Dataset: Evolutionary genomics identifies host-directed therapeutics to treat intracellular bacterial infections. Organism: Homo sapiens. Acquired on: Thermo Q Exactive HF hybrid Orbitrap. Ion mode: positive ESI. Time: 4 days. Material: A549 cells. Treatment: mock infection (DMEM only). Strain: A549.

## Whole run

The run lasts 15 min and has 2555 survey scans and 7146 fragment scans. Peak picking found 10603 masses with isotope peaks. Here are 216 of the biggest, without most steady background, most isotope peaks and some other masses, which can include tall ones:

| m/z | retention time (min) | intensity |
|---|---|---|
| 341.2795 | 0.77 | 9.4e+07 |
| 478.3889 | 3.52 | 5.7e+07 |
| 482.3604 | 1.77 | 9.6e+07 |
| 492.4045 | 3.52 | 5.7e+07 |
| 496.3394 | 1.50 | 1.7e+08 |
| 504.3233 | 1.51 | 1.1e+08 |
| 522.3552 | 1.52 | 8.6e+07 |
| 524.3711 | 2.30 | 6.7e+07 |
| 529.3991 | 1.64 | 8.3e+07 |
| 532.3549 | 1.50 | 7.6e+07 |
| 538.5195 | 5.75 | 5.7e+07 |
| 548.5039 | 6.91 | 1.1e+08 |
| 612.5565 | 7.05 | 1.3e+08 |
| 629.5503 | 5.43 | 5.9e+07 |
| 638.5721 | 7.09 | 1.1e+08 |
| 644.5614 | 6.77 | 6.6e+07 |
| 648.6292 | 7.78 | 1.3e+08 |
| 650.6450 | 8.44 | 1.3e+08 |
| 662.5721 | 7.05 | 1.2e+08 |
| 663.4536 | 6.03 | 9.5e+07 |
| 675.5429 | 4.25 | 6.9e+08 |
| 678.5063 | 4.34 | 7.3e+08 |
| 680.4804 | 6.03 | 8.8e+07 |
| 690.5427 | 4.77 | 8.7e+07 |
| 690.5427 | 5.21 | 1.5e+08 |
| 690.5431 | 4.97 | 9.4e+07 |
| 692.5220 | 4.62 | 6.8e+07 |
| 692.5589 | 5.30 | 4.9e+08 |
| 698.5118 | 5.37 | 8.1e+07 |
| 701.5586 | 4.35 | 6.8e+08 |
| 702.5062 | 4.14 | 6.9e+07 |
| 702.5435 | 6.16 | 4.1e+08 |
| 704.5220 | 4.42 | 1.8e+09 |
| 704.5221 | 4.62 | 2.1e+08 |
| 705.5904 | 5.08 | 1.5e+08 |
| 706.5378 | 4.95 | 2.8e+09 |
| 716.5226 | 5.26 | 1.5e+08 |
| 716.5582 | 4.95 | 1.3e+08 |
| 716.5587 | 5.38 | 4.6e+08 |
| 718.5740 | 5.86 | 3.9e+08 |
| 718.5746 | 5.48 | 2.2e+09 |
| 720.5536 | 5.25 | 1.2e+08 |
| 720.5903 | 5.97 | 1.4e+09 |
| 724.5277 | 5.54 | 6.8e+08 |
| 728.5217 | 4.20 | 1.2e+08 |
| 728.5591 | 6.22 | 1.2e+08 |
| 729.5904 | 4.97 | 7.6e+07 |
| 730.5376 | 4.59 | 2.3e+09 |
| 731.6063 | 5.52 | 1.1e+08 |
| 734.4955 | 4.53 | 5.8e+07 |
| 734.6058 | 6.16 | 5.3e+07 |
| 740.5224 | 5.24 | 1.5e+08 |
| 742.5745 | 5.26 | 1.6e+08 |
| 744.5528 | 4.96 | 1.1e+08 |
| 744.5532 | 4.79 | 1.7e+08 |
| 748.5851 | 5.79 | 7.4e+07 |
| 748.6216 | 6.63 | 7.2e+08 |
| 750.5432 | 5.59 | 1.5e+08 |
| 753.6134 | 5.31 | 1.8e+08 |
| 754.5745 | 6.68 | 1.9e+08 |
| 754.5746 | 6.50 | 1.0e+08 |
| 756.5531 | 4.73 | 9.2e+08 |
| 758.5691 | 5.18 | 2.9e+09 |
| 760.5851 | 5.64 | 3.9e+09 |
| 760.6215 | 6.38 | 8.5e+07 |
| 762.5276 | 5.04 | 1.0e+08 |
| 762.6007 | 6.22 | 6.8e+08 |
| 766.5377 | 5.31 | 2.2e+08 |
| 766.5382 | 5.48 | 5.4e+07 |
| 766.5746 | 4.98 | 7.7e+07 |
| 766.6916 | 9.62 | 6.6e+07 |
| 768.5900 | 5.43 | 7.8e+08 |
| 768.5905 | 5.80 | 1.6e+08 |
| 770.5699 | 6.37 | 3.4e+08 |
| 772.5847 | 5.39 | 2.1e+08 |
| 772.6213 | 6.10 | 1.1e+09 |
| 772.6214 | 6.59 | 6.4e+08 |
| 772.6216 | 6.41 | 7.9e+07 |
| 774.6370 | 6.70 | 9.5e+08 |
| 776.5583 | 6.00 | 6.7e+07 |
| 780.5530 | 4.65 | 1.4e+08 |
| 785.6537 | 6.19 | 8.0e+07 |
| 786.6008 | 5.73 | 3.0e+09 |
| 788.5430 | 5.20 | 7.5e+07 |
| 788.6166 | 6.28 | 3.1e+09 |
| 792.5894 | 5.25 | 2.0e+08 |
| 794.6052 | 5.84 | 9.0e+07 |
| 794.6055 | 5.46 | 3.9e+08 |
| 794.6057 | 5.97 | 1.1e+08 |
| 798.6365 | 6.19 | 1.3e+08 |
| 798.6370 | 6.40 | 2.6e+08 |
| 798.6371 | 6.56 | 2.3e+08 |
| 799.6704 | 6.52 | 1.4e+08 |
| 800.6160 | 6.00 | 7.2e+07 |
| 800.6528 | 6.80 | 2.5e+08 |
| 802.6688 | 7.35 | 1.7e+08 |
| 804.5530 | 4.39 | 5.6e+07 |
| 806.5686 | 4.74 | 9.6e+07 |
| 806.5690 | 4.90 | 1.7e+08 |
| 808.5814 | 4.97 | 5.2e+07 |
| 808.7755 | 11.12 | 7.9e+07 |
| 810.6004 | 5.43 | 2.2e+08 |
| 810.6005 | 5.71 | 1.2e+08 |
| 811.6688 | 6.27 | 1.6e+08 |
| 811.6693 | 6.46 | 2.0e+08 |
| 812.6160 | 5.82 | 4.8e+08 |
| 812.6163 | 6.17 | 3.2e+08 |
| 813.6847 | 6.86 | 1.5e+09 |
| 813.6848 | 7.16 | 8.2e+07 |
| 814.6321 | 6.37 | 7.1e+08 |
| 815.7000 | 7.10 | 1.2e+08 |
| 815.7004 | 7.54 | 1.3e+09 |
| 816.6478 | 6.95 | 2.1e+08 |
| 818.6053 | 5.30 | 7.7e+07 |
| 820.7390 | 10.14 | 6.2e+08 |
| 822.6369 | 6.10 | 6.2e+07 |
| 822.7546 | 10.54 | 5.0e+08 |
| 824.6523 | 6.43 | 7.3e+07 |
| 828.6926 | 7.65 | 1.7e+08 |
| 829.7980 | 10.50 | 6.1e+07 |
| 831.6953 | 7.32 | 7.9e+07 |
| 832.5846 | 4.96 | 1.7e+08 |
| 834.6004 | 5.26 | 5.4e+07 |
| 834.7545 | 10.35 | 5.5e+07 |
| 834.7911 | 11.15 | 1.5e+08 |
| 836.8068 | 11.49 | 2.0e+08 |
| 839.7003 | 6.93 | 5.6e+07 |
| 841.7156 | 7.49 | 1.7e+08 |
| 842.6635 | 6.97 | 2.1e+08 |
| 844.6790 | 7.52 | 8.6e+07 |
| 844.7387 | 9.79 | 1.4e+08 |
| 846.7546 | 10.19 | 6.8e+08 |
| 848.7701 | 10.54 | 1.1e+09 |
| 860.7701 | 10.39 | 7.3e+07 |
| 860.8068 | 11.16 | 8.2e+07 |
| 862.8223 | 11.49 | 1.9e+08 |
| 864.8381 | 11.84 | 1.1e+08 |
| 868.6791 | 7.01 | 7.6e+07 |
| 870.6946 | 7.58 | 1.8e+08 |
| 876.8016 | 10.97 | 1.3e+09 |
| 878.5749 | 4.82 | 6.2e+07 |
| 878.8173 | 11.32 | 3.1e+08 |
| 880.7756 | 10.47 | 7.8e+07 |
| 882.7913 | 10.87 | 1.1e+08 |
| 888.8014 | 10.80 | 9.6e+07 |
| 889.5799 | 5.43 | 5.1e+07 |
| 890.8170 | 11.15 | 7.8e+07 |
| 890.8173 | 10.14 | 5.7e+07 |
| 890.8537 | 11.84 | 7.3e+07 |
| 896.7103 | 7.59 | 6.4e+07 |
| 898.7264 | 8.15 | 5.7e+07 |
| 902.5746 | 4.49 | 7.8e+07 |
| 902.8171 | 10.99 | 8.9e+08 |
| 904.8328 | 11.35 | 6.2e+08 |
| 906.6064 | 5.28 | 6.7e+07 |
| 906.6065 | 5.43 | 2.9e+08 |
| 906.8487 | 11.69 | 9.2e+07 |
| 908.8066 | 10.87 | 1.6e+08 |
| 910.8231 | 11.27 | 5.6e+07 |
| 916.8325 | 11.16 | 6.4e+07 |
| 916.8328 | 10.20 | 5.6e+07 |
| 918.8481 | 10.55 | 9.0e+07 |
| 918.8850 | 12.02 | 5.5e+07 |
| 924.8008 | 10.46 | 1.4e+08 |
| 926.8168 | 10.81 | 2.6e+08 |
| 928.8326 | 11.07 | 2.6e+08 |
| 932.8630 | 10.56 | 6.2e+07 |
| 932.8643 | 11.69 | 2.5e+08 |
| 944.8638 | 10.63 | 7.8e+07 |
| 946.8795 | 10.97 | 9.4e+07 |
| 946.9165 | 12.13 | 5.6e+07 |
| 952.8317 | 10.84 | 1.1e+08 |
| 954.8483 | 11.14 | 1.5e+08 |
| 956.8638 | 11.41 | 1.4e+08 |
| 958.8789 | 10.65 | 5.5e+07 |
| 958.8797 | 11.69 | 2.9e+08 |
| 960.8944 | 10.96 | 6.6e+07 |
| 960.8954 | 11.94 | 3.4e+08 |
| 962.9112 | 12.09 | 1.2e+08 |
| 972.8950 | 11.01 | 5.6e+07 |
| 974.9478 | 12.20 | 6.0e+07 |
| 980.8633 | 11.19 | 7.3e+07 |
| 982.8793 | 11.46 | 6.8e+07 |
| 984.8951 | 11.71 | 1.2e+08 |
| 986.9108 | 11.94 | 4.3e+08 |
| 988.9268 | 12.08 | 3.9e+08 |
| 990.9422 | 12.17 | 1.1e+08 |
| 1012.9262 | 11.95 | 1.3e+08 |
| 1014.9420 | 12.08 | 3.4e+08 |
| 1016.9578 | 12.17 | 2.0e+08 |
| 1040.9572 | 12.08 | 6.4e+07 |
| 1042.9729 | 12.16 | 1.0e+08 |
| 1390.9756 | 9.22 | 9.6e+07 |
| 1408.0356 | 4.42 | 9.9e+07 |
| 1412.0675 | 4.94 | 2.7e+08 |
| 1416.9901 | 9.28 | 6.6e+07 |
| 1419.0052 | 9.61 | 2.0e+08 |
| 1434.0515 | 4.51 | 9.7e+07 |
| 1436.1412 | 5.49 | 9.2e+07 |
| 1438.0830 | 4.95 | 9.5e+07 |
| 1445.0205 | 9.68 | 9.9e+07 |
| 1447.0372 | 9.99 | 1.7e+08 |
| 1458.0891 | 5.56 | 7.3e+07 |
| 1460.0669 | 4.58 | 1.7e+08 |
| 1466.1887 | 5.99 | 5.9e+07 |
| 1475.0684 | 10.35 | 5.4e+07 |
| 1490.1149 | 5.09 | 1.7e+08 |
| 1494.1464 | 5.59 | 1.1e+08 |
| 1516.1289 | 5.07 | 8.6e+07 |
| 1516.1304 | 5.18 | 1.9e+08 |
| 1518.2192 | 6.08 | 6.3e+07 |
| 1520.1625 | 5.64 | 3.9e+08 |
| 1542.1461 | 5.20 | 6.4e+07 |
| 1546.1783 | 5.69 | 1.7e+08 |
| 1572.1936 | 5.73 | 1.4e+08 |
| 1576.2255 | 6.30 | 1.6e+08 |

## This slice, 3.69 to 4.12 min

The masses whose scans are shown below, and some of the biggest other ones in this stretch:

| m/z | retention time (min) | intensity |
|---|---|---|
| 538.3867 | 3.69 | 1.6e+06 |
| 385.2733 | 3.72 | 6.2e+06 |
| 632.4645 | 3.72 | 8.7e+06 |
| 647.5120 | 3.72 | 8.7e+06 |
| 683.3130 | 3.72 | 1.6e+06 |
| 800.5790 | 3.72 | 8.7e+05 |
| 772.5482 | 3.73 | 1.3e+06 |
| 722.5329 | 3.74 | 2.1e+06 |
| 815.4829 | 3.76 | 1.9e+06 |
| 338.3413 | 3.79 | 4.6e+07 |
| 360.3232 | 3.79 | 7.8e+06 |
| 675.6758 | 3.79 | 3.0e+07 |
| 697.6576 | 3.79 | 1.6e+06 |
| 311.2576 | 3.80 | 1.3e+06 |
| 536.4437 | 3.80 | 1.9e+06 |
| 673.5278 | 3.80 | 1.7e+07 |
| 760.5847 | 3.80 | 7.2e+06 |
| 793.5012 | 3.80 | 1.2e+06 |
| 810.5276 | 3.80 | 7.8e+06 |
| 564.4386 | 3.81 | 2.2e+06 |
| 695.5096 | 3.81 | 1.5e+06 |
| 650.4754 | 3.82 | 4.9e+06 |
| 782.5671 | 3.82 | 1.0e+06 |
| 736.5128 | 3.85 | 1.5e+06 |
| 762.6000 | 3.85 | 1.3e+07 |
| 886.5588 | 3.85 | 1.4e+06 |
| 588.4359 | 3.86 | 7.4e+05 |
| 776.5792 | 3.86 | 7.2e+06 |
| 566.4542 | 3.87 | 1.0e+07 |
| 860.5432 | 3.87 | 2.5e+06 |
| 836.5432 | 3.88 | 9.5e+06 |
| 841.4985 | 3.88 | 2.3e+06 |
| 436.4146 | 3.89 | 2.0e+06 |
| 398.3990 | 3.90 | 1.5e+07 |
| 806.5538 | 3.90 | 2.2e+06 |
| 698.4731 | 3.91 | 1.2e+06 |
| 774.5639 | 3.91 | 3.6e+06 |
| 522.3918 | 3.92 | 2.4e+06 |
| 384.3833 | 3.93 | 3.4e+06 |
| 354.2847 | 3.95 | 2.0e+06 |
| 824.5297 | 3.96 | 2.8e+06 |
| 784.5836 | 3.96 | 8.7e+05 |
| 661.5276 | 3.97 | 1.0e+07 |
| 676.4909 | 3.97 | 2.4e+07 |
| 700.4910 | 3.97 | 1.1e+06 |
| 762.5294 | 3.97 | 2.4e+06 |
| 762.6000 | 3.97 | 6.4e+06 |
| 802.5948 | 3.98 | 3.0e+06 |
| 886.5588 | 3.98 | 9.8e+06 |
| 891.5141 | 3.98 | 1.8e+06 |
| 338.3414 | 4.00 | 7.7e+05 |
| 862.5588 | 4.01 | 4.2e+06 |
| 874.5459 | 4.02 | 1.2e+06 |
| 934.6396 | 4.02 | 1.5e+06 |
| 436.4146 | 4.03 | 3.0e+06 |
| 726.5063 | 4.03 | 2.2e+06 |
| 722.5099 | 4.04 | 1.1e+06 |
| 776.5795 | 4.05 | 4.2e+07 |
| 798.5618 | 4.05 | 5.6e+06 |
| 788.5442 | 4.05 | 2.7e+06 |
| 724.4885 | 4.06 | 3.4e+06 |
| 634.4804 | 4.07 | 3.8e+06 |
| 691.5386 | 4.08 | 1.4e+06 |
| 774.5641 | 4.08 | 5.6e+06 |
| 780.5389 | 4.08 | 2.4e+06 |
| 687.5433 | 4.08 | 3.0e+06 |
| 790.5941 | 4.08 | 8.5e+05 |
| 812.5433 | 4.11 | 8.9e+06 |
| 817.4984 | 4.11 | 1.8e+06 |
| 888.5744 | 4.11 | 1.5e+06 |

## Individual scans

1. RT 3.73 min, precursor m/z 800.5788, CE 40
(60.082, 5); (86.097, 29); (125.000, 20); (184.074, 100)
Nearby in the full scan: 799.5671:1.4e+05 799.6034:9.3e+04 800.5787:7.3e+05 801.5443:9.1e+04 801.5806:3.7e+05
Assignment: Ion formula probably C44H83NO9P+. Likely class: Glycerophospholipids.
Annotated peaks: 184.074 C5H15NO4P+; 125.000 C2H6O4P+; 86.097 C5H12N+; 60.082 C3H10N+

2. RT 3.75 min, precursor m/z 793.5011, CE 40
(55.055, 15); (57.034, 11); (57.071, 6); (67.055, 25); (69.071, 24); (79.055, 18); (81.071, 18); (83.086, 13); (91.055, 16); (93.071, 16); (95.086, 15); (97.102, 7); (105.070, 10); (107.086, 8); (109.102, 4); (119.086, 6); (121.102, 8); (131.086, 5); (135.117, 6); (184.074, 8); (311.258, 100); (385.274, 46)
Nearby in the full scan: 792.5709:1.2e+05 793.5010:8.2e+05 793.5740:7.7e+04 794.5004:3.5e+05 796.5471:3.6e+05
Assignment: Composition C44H74O10P+; not identified further.
Annotated peaks: 385.274 C18H42O6P+; 135.117 C10H15+; 131.086 C10H11+; 121.102 C9H13+; 119.086 C9H11+; 109.102 C8H13+; 107.086 C8H11+; 105.070 C8H9+; 97.102 C7H13+; 95.086 C7H11+; 93.071 C7H9+; 91.055 C7H7+; 83.086 C6H11+; 81.071 C6H9+; 79.055 C6H7+; 69.071 C5H9+; 67.055 C5H7+; 57.071 C4H9+; 57.034 C3H5O+; 55.055 C4H7+

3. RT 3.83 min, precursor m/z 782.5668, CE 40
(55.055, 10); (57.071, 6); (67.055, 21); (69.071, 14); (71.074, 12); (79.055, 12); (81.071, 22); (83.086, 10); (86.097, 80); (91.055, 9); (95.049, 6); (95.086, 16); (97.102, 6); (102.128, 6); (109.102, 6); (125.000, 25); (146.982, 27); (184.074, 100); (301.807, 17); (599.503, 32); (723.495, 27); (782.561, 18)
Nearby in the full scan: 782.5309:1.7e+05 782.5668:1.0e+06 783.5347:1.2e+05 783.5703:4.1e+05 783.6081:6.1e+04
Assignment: Ion formula probably C42H82NNaO8P+.
Annotated peaks: 599.503 C37H68NaO4+; 146.982 C2H5NaO4P+; 109.102 C8H13+; 102.128 C6H16N+; 97.102 C7H13+; 95.086 C7H11+; 95.049 C6H7O+; 91.055 C7H7+; 86.097 C5H12N+; 83.086 C6H11+; 81.071 C6H9+; 79.055 C6H7+; 69.071 C5H9+; 67.055 C5H7+; 57.071 C4H9+; 55.055 C4H7+

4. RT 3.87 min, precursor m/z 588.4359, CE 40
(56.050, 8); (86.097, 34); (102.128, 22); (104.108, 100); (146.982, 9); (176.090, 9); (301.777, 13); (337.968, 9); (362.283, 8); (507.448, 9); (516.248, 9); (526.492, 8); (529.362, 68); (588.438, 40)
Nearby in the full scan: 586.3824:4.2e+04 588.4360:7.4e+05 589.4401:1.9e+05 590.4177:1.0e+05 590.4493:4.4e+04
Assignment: Likely the lipid LPC O-22:0 (C30H64NO6P, [M+Na]+).
Annotated peaks: 588.438 C30H64NNaO6P+ (precursor); 362.283 C19H41NO3P+; 146.982 C2H5NaO4P+; 104.108 C5H14NO+; 102.128 C6H16N+; 86.097 C5H12N+; 56.050 C3H6N+

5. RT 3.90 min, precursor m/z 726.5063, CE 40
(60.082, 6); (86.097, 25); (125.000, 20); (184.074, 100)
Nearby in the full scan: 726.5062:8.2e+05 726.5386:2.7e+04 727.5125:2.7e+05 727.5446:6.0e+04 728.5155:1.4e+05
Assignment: phosphatidylcholine; PC 32:4; C40H72NO8P; [M+H]+.
Annotated peaks: 184.074 C5H15NO4P+; 125.000 C2H6O4P+; 86.097 C5H12N+; 60.082 C3H10N+

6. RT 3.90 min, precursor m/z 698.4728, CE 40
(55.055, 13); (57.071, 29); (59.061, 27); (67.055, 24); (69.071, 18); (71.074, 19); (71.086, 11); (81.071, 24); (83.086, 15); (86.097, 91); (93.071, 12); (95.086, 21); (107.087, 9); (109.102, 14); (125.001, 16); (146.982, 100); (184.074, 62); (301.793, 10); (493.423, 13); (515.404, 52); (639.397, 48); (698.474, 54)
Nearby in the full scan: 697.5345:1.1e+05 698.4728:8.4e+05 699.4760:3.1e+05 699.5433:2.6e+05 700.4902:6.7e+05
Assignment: Likely formula C36H70NO8P ([M+Na]+, ion C36H70NNaO8P+).
Annotated peaks: 698.474 C36H70NNaO8P+ (precursor); 146.982 C2H5NaO4P+; 109.102 C8H13+; 107.087 C8H11+; 95.086 C7H11+; 93.071 C7H9+; 86.097 C5H12N+; 83.086 C6H11+; 81.071 C6H9+; 71.086 C5H11+; 69.071 C5H9+; 67.055 C5H7+; 57.071 C4H9+; 55.055 C4H7+

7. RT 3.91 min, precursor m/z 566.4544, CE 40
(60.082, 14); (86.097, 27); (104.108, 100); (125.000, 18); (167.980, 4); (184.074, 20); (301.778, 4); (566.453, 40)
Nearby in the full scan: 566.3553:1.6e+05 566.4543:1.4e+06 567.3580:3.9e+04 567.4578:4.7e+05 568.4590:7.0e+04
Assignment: Elutes with scan 4, and together they fit one molecule, C30H64NO6P, as [M+Na]+ there and [M+H]+ here. That would make the ion C30H65NO6P+.
Annotated peaks: 566.453 C30H65NO6P+ (precursor); 184.074 C5H15NO4P+; 125.000 C2H6O4P+; 104.108 C5H14NO+; 86.097 C5H12N+; 60.082 C3H10N+

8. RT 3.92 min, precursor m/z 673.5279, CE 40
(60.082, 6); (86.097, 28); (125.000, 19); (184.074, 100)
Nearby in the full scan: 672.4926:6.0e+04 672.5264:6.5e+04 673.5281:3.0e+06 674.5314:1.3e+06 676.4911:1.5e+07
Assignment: Fragments are those of a sphingomyelin. Mass fits SM 32:2;O2, C37H73N2O6P, as [M+H]+. Sum composition; the individual chains are not resolved.
Annotated peaks: 184.074 C5H15NO4P+; 125.000 C2H6O4P+; 86.097 C5H12N+; 60.082 C3H10N+

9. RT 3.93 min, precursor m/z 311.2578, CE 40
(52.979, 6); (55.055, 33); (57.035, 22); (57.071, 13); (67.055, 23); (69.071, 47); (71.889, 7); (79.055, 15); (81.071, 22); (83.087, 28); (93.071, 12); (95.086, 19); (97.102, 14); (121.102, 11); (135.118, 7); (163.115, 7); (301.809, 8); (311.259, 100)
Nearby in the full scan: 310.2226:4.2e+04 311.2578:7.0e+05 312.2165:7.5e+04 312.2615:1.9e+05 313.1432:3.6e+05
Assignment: Composition C19H35O3+; not identified further. Possibly formed in the source.
Annotated peaks: 311.259 C19H35O3+ (precursor); 135.118 C10H15+; 121.102 C9H13+; 97.102 C7H13+; 95.086 C7H11+; 93.071 C7H9+; 83.087 C6H11+; 81.071 C6H9+; 79.055 C6H7+; 69.071 C5H9+; 67.055 C5H7+; 57.071 C4H9+; 57.035 C3H5O+; 55.055 C4H7+

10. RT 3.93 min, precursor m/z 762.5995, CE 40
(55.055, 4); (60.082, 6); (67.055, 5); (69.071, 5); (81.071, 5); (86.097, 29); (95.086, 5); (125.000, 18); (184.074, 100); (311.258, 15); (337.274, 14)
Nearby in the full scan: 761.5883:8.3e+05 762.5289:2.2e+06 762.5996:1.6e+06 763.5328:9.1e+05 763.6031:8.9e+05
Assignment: Lipid PC 34:0 (C42H84NO8P, [M+H]+); chains and positions are not fixed.
Annotated peaks: 184.074 C5H15NO4P+; 125.000 C2H6O4P+; 95.086 C7H11+; 86.097 C5H12N+; 81.071 C6H9+; 69.071 C5H9+; 67.055 C5H7+; 60.082 C3H10N+; 55.055 C4H7+

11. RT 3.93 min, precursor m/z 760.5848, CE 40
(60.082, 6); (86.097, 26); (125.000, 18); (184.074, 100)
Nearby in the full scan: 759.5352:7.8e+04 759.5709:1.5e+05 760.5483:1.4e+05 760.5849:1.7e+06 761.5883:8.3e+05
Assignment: PC 34:1, C42H82NO8P, [M+H]+; phosphatidylcholine by its class-specific fragments.
Annotated peaks: 184.074 C5H15NO4P+; 125.000 C2H6O4P+; 86.097 C5H12N+; 60.082 C3H10N+

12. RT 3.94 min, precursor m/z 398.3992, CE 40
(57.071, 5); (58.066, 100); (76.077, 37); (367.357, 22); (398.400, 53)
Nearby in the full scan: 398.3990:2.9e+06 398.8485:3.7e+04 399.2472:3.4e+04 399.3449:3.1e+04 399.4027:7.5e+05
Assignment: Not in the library, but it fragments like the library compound (CCCCCCCCCCCCCCCCCCCCCC(=O)NCCCC(=O)O) offset by -27.9949 = -CO. 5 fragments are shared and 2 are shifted. Likely C25H51NO2, observed as [M+H]+. The scaffold is a hypothesis.
Annotated peaks: 398.400 C25H52NO2+ (precursor); 76.077 C3H10NO+; 58.066 C3H8N+; 57.071 C4H9+

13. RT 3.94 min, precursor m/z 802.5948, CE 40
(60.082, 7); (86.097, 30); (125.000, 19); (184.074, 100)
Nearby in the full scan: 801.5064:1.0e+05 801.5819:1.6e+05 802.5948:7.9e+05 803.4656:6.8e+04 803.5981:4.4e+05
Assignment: Lipid PC 36:2;O (C44H84NO9P, [M+H]+); chains and positions are not fixed.
Annotated peaks: 184.074 C5H15NO4P+; 125.000 C2H6O4P+; 86.097 C5H12N+; 60.082 C3H10N+

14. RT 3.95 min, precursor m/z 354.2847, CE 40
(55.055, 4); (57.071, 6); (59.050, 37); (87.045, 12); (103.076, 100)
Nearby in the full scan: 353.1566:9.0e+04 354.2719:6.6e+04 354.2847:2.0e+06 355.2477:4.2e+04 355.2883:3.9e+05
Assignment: Likely formula C17H36O6 ([M+NH4]+, ion C17H40NO6+).
Annotated peaks: 103.076 C5H11O2+; 87.045 C4H7O2+; 59.050 C3H7O+; 57.071 C4H9+; 55.055 C4H7+
Ranked candidates for C17H36O6 [M+NH4]+: CCCCOCCOCCOCOCCOCCOCCCC: 38%; other: 62%

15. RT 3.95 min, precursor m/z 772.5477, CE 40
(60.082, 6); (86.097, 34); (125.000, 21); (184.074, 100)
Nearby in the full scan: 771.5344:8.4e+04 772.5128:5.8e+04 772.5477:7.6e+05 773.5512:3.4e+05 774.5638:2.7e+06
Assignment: Composition C40H80NNaO9P+; not identified further. This ion alone may not settle the call.
Annotated peaks: 86.097 C5H12N+; 60.082 C3H10N+

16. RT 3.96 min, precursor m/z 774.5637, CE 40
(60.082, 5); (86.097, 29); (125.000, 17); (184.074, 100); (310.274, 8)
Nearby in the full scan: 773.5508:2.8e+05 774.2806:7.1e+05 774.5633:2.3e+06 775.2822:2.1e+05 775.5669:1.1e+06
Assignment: Composition C42H81NO9P+; not identified further.
Annotated peaks: 184.074 C5H15NO4P+; 125.000 C2H6O4P+; 86.097 C5H12N+; 60.082 C3H10N+

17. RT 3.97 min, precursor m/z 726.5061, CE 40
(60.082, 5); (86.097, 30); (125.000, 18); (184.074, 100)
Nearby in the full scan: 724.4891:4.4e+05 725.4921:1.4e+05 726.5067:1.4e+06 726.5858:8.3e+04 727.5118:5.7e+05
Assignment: [M+H]+ of PC 32:4, C40H72NO8P (rule-based lipid annotation). Only the total of carbons and double bonds is known.
Annotated peaks: 184.074 C5H15NO4P+; 125.000 C2H6O4P+; 86.097 C5H12N+; 60.082 C3H10N+

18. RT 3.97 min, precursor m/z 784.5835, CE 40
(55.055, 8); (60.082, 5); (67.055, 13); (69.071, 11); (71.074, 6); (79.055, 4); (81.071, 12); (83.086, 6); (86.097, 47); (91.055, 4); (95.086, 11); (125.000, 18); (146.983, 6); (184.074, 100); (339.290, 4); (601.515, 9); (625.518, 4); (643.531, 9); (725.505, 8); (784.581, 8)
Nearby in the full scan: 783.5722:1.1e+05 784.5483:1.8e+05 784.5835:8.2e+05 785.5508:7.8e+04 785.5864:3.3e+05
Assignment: Comes out with scan 10, and the two masses fit one molecule, C42H84NO8P, as [M+H]+ there and [M+Na]+ here. So this ion is probably C42H84NNaO8P+.
Annotated peaks: 784.581 C42H84NNaO8P+ (precursor); 339.290 C19H40NaO3+; 146.983 C2H5NaO4P+; 95.086 C7H11+; 91.055 C7H7+; 86.097 C5H12N+; 83.086 C6H11+; 81.071 C6H9+; 79.055 C6H7+; 69.071 C5H9+; 67.055 C5H7+; 60.082 C3H10N+; 55.055 C4H7+

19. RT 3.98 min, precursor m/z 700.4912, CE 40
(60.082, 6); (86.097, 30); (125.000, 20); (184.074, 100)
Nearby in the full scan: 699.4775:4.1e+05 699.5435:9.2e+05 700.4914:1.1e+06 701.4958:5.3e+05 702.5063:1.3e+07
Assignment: Lipid: PC 30:3 (C38H70NO8P, [M+H]+).
Annotated peaks: 184.074 C5H15NO4P+; 125.000 C2H6O4P+; 86.097 C5H12N+; 60.082 C3H10N+

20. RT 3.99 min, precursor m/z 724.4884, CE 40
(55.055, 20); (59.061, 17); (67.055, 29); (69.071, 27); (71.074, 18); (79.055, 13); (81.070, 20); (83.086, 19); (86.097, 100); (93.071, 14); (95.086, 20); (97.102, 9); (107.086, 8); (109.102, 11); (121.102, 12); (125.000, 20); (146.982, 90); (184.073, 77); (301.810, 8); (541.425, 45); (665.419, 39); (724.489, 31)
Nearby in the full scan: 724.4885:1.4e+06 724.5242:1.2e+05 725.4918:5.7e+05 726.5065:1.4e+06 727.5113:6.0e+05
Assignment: Lipid PC 30:2 (C38H72NO8P, [M+Na]+); chains and positions are not fixed.
Annotated peaks: 724.489 C38H72NNaO8P+ (precursor); 665.419 C35H63NaO8P+ (C3H9N lost); 146.982 C2H5NaO4P+; 121.102 C9H13+; 109.102 C8H13+; 107.086 C8H11+; 97.102 C7H13+; 95.086 C7H11+; 93.071 C7H9+; 86.097 C5H12N+; 83.086 C6H11+; 81.070 C6H9+; 79.055 C6H7+; 69.071 C5H9+; 67.055 C5H7+; 55.055 C4H7+

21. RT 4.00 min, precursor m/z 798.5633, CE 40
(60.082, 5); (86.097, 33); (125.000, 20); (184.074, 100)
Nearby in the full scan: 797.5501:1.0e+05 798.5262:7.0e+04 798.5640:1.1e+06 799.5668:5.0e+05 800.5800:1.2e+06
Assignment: Lipid PC 36:4;O (C44H80NO9P, [M+H]+); chains and positions are not fixed.
Annotated peaks: 184.074 C5H15NO4P+; 125.000 C2H6O4P+; 86.097 C5H12N+; 60.082 C3H10N+

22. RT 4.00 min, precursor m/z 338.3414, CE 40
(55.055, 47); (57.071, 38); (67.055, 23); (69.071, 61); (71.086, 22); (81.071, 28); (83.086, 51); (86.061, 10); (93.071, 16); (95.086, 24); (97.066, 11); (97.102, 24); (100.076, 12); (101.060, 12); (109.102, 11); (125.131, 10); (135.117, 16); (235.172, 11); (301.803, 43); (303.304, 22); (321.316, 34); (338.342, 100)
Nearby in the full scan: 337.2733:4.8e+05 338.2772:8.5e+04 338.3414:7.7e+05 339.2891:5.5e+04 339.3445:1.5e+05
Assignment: Composition C22H44NO+; not identified further.
Annotated peaks: 338.342 C22H44NO+ (precursor); 321.316 C22H41O+ (NH3 lost); 109.102 C8H13+; 100.076 C5H10NO+; 97.102 C7H13+; 97.066 C6H9O+; 95.086 C7H11+; 93.071 C7H9+; 86.061 C4H8NO+; 83.086 C6H11+; 81.071 C6H9+; 71.086 C5H11+; 69.071 C5H9+; 67.055 C5H7+; 57.071 C4H9+; 55.055 C4H7+

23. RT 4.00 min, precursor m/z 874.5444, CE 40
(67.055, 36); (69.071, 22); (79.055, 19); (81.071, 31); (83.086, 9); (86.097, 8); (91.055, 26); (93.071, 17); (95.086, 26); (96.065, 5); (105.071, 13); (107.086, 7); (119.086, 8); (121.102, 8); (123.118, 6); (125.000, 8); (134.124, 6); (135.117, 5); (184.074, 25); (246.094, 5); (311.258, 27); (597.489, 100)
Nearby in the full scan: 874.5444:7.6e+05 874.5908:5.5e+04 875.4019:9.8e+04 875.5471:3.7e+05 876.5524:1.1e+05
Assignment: Composition C45H81NO13P+; not identified further.
Annotated peaks: 184.074 C5H15NO4P+; 135.117 C10H15+; 125.000 C2H6O4P+; 123.118 C9H15+; 121.102 C9H13+; 119.086 C9H11+; 107.086 C8H11+; 105.071 C8H9+; 95.086 C7H11+; 93.071 C7H9+; 91.055 C7H7+; 83.086 C6H11+; 81.071 C6H9+; 79.055 C6H7+; 69.071 C5H9+; 67.055 C5H7+

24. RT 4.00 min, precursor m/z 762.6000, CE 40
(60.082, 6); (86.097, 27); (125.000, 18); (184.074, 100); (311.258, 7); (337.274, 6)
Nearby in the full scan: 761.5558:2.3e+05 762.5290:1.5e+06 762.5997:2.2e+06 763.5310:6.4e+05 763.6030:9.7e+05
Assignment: PC 34:0, C42H84NO8P, [M+H]+; phosphatidylcholine by its class-specific fragments.
Annotated peaks: 184.074 C5H15NO4P+; 125.000 C2H6O4P+; 86.097 C5H12N+; 60.082 C3H10N+

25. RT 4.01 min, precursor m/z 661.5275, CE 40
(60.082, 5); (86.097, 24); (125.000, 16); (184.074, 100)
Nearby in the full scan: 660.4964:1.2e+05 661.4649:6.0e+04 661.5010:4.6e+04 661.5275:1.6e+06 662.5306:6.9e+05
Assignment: SM 31:1;O2, C36H73N2O6P, [M+H]+; sphingomyelin by its class-specific fragments. Sum composition; the individual chains are not resolved.
Annotated peaks: 184.074 C5H15NO4P+; 125.000 C2H6O4P+; 86.097 C5H12N+; 60.082 C3H10N+

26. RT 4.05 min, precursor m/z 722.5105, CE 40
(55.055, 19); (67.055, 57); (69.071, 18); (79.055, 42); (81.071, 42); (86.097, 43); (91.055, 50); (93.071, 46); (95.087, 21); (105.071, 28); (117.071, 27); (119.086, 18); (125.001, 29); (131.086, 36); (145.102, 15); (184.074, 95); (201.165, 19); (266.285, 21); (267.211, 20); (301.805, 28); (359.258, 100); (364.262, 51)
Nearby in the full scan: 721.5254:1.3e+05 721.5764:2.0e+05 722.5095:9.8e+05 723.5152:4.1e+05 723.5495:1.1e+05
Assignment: Composition C41H73NO7P+; not identified further.
Annotated peaks: 364.262 C22H36O4+•; 267.211 C20H27+; 201.165 C15H21+; 184.074 C5H15NO4P+; 145.102 C11H13+; 131.086 C10H11+; 125.001 C2H6O4P+; 119.086 C9H11+; 117.071 C9H9+; 105.071 C8H9+; 95.087 C7H11+; 93.071 C7H9+; 91.055 C7H7+; 86.097 C5H12N+; 81.071 C6H9+; 79.055 C6H7+; 69.071 C5H9+; 67.055 C5H7+; 55.055 C4H7+

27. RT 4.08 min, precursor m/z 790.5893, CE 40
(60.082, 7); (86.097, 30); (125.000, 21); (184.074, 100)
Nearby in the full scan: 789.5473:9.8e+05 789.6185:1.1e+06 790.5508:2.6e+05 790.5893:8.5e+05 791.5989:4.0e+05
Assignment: By mass alone: 86.097 C5H12N+, 60.082 C3H10N+. No formula scored well. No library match.

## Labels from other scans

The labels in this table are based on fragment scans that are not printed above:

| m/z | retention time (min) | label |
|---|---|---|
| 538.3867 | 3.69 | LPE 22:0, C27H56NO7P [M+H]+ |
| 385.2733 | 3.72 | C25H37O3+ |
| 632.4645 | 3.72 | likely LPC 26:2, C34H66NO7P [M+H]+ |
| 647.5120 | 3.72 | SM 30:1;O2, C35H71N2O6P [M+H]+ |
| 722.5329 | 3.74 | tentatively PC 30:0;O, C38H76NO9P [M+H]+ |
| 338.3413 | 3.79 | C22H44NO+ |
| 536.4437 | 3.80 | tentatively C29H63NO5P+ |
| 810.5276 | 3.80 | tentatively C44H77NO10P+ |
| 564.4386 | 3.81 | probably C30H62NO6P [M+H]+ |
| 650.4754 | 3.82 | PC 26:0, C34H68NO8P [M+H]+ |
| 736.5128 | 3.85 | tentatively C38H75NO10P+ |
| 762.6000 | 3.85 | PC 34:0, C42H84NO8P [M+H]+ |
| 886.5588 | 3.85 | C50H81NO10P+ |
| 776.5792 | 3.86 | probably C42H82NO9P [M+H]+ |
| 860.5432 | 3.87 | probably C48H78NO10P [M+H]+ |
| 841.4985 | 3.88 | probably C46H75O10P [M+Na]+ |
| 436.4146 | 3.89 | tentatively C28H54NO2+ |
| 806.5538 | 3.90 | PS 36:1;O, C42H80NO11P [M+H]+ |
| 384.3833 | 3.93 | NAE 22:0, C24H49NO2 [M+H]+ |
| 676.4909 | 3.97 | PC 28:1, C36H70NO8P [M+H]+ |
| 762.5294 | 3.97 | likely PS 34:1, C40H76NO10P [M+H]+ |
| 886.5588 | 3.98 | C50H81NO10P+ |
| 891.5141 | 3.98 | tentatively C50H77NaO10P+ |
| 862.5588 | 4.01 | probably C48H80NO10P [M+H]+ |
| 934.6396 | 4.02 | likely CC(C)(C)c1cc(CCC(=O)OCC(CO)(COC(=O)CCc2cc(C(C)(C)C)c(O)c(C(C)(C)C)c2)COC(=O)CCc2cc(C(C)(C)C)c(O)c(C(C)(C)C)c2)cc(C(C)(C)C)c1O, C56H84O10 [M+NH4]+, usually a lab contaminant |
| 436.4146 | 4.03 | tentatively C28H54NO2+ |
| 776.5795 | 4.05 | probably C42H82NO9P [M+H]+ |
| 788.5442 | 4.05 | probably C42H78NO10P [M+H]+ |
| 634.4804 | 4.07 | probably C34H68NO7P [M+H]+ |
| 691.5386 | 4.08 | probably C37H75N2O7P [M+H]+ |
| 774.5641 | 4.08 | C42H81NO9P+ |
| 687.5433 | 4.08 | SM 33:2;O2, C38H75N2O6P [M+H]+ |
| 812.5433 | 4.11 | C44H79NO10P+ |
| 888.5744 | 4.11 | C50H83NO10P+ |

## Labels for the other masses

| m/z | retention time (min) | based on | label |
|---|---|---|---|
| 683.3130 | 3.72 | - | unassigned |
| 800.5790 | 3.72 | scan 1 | tentatively C44H83NO9P+ |
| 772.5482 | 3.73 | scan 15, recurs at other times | probably C40H80NNaO9P+ (perhaps background, or a peak's tail) |
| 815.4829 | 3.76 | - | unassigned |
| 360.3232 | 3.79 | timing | probably [M+Na]+ of the molecule that gives 338.3413 (C22H43NO) |
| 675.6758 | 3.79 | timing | probably [2M+H]+ of the molecule that gives 338.3413 (C22H43NO) |
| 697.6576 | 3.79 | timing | probably [2M+Na]+ of the molecule that gives 338.3413 (C22H43NO) |
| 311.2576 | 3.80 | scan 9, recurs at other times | C19H35O3+ (perhaps background, or a peak's tail) |
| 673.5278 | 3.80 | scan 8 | SM 32:2;O2, C37H73N2O6P [M+H]+ |
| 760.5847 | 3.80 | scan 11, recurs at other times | PC 34:1, C42H82NO8P [M+H]+ (perhaps background, or a peak's tail) |
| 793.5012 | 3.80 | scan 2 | C44H74O10P+ |
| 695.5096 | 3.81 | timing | probably [M+Na]+ of the molecule that gives 673.5278 (SM 32:2;O2) |
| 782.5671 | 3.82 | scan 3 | tentatively C42H82NNaO8P+ |
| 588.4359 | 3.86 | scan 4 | likely LPC O-22:0, C30H64NO6P [M+Na]+ |
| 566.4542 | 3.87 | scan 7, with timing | probably [M+H]+ of the molecule that gives 588.4359 (likely LPC O-22:0) |
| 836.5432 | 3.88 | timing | probably [M+NH4]+ of the molecule that gives 841.4985 (C46H75O10P) |
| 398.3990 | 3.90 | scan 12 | probably C25H51NO2 [M+H]+ |
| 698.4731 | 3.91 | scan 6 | probably C36H70NO8P [M+Na]+ |
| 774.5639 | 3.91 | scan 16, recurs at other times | C42H81NO9P+ (perhaps background, or a peak's tail) |
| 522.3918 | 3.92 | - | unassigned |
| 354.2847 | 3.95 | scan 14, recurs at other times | probably C17H36O6 [M+NH4]+ (perhaps background, or a peak's tail) |
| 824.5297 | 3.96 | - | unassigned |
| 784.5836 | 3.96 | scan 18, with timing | probably [M+Na]+ of the molecule that gives 762.6000 (PC 34:0) |
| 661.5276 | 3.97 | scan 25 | SM 31:1;O2, C36H73N2O6P [M+H]+ |
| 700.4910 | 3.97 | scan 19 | PC 30:3, C38H70NO8P [M+H]+ |
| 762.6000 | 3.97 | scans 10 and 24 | PC 34:0, C42H84NO8P [M+H]+ |
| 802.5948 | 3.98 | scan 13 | PC 36:2;O, C44H84NO9P [M+H]+ |
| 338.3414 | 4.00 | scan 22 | C22H44NO+ |
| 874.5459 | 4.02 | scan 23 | C45H81NO13P+ |
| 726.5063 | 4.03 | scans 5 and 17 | PC 32:4, C40H72NO8P [M+H]+ |
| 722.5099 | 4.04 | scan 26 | C41H73NO7P+ |
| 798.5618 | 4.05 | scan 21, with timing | PC 36:4;O, C44H80NO9P [M+H]+, though it may just be [M+Na]+ of the molecule that gives 776.5795 (C42H82NO9P) |
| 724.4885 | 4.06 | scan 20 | PC 30:2, C38H72NO8P [M+Na]+ |
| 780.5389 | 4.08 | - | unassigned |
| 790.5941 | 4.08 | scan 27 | unassigned |
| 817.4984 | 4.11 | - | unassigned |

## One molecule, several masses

- At 3.79 min, 4 masses probably come from one molecule, C22H43NO: 338.3413 [M+H]+, 360.3232 [M+Na]+, 675.6758 [2M+H]+ and 697.6576 [2M+Na]+.
- At 3.80 min, 2 masses probably come from one molecule, SM 32:2;O2 (C37H73N2O6P): 673.5278 [M+H]+ and 695.5096 [M+Na]+.
- At 3.86 min, 2 masses probably come from one molecule, likely LPC O-22:0 (C30H64NO6P): 588.4359 [M+Na]+ and 566.4542 [M+H]+.
- At 3.88 min, 2 masses probably come from one molecule, C46H75O10P: 841.4985 [M+Na]+ and 836.5432 [M+NH4]+.
- At 3.97 min, 2 masses probably come from one molecule, PC 34:0 (C42H84NO8P): 762.6000 [M+H]+ and 784.5836 [M+Na]+.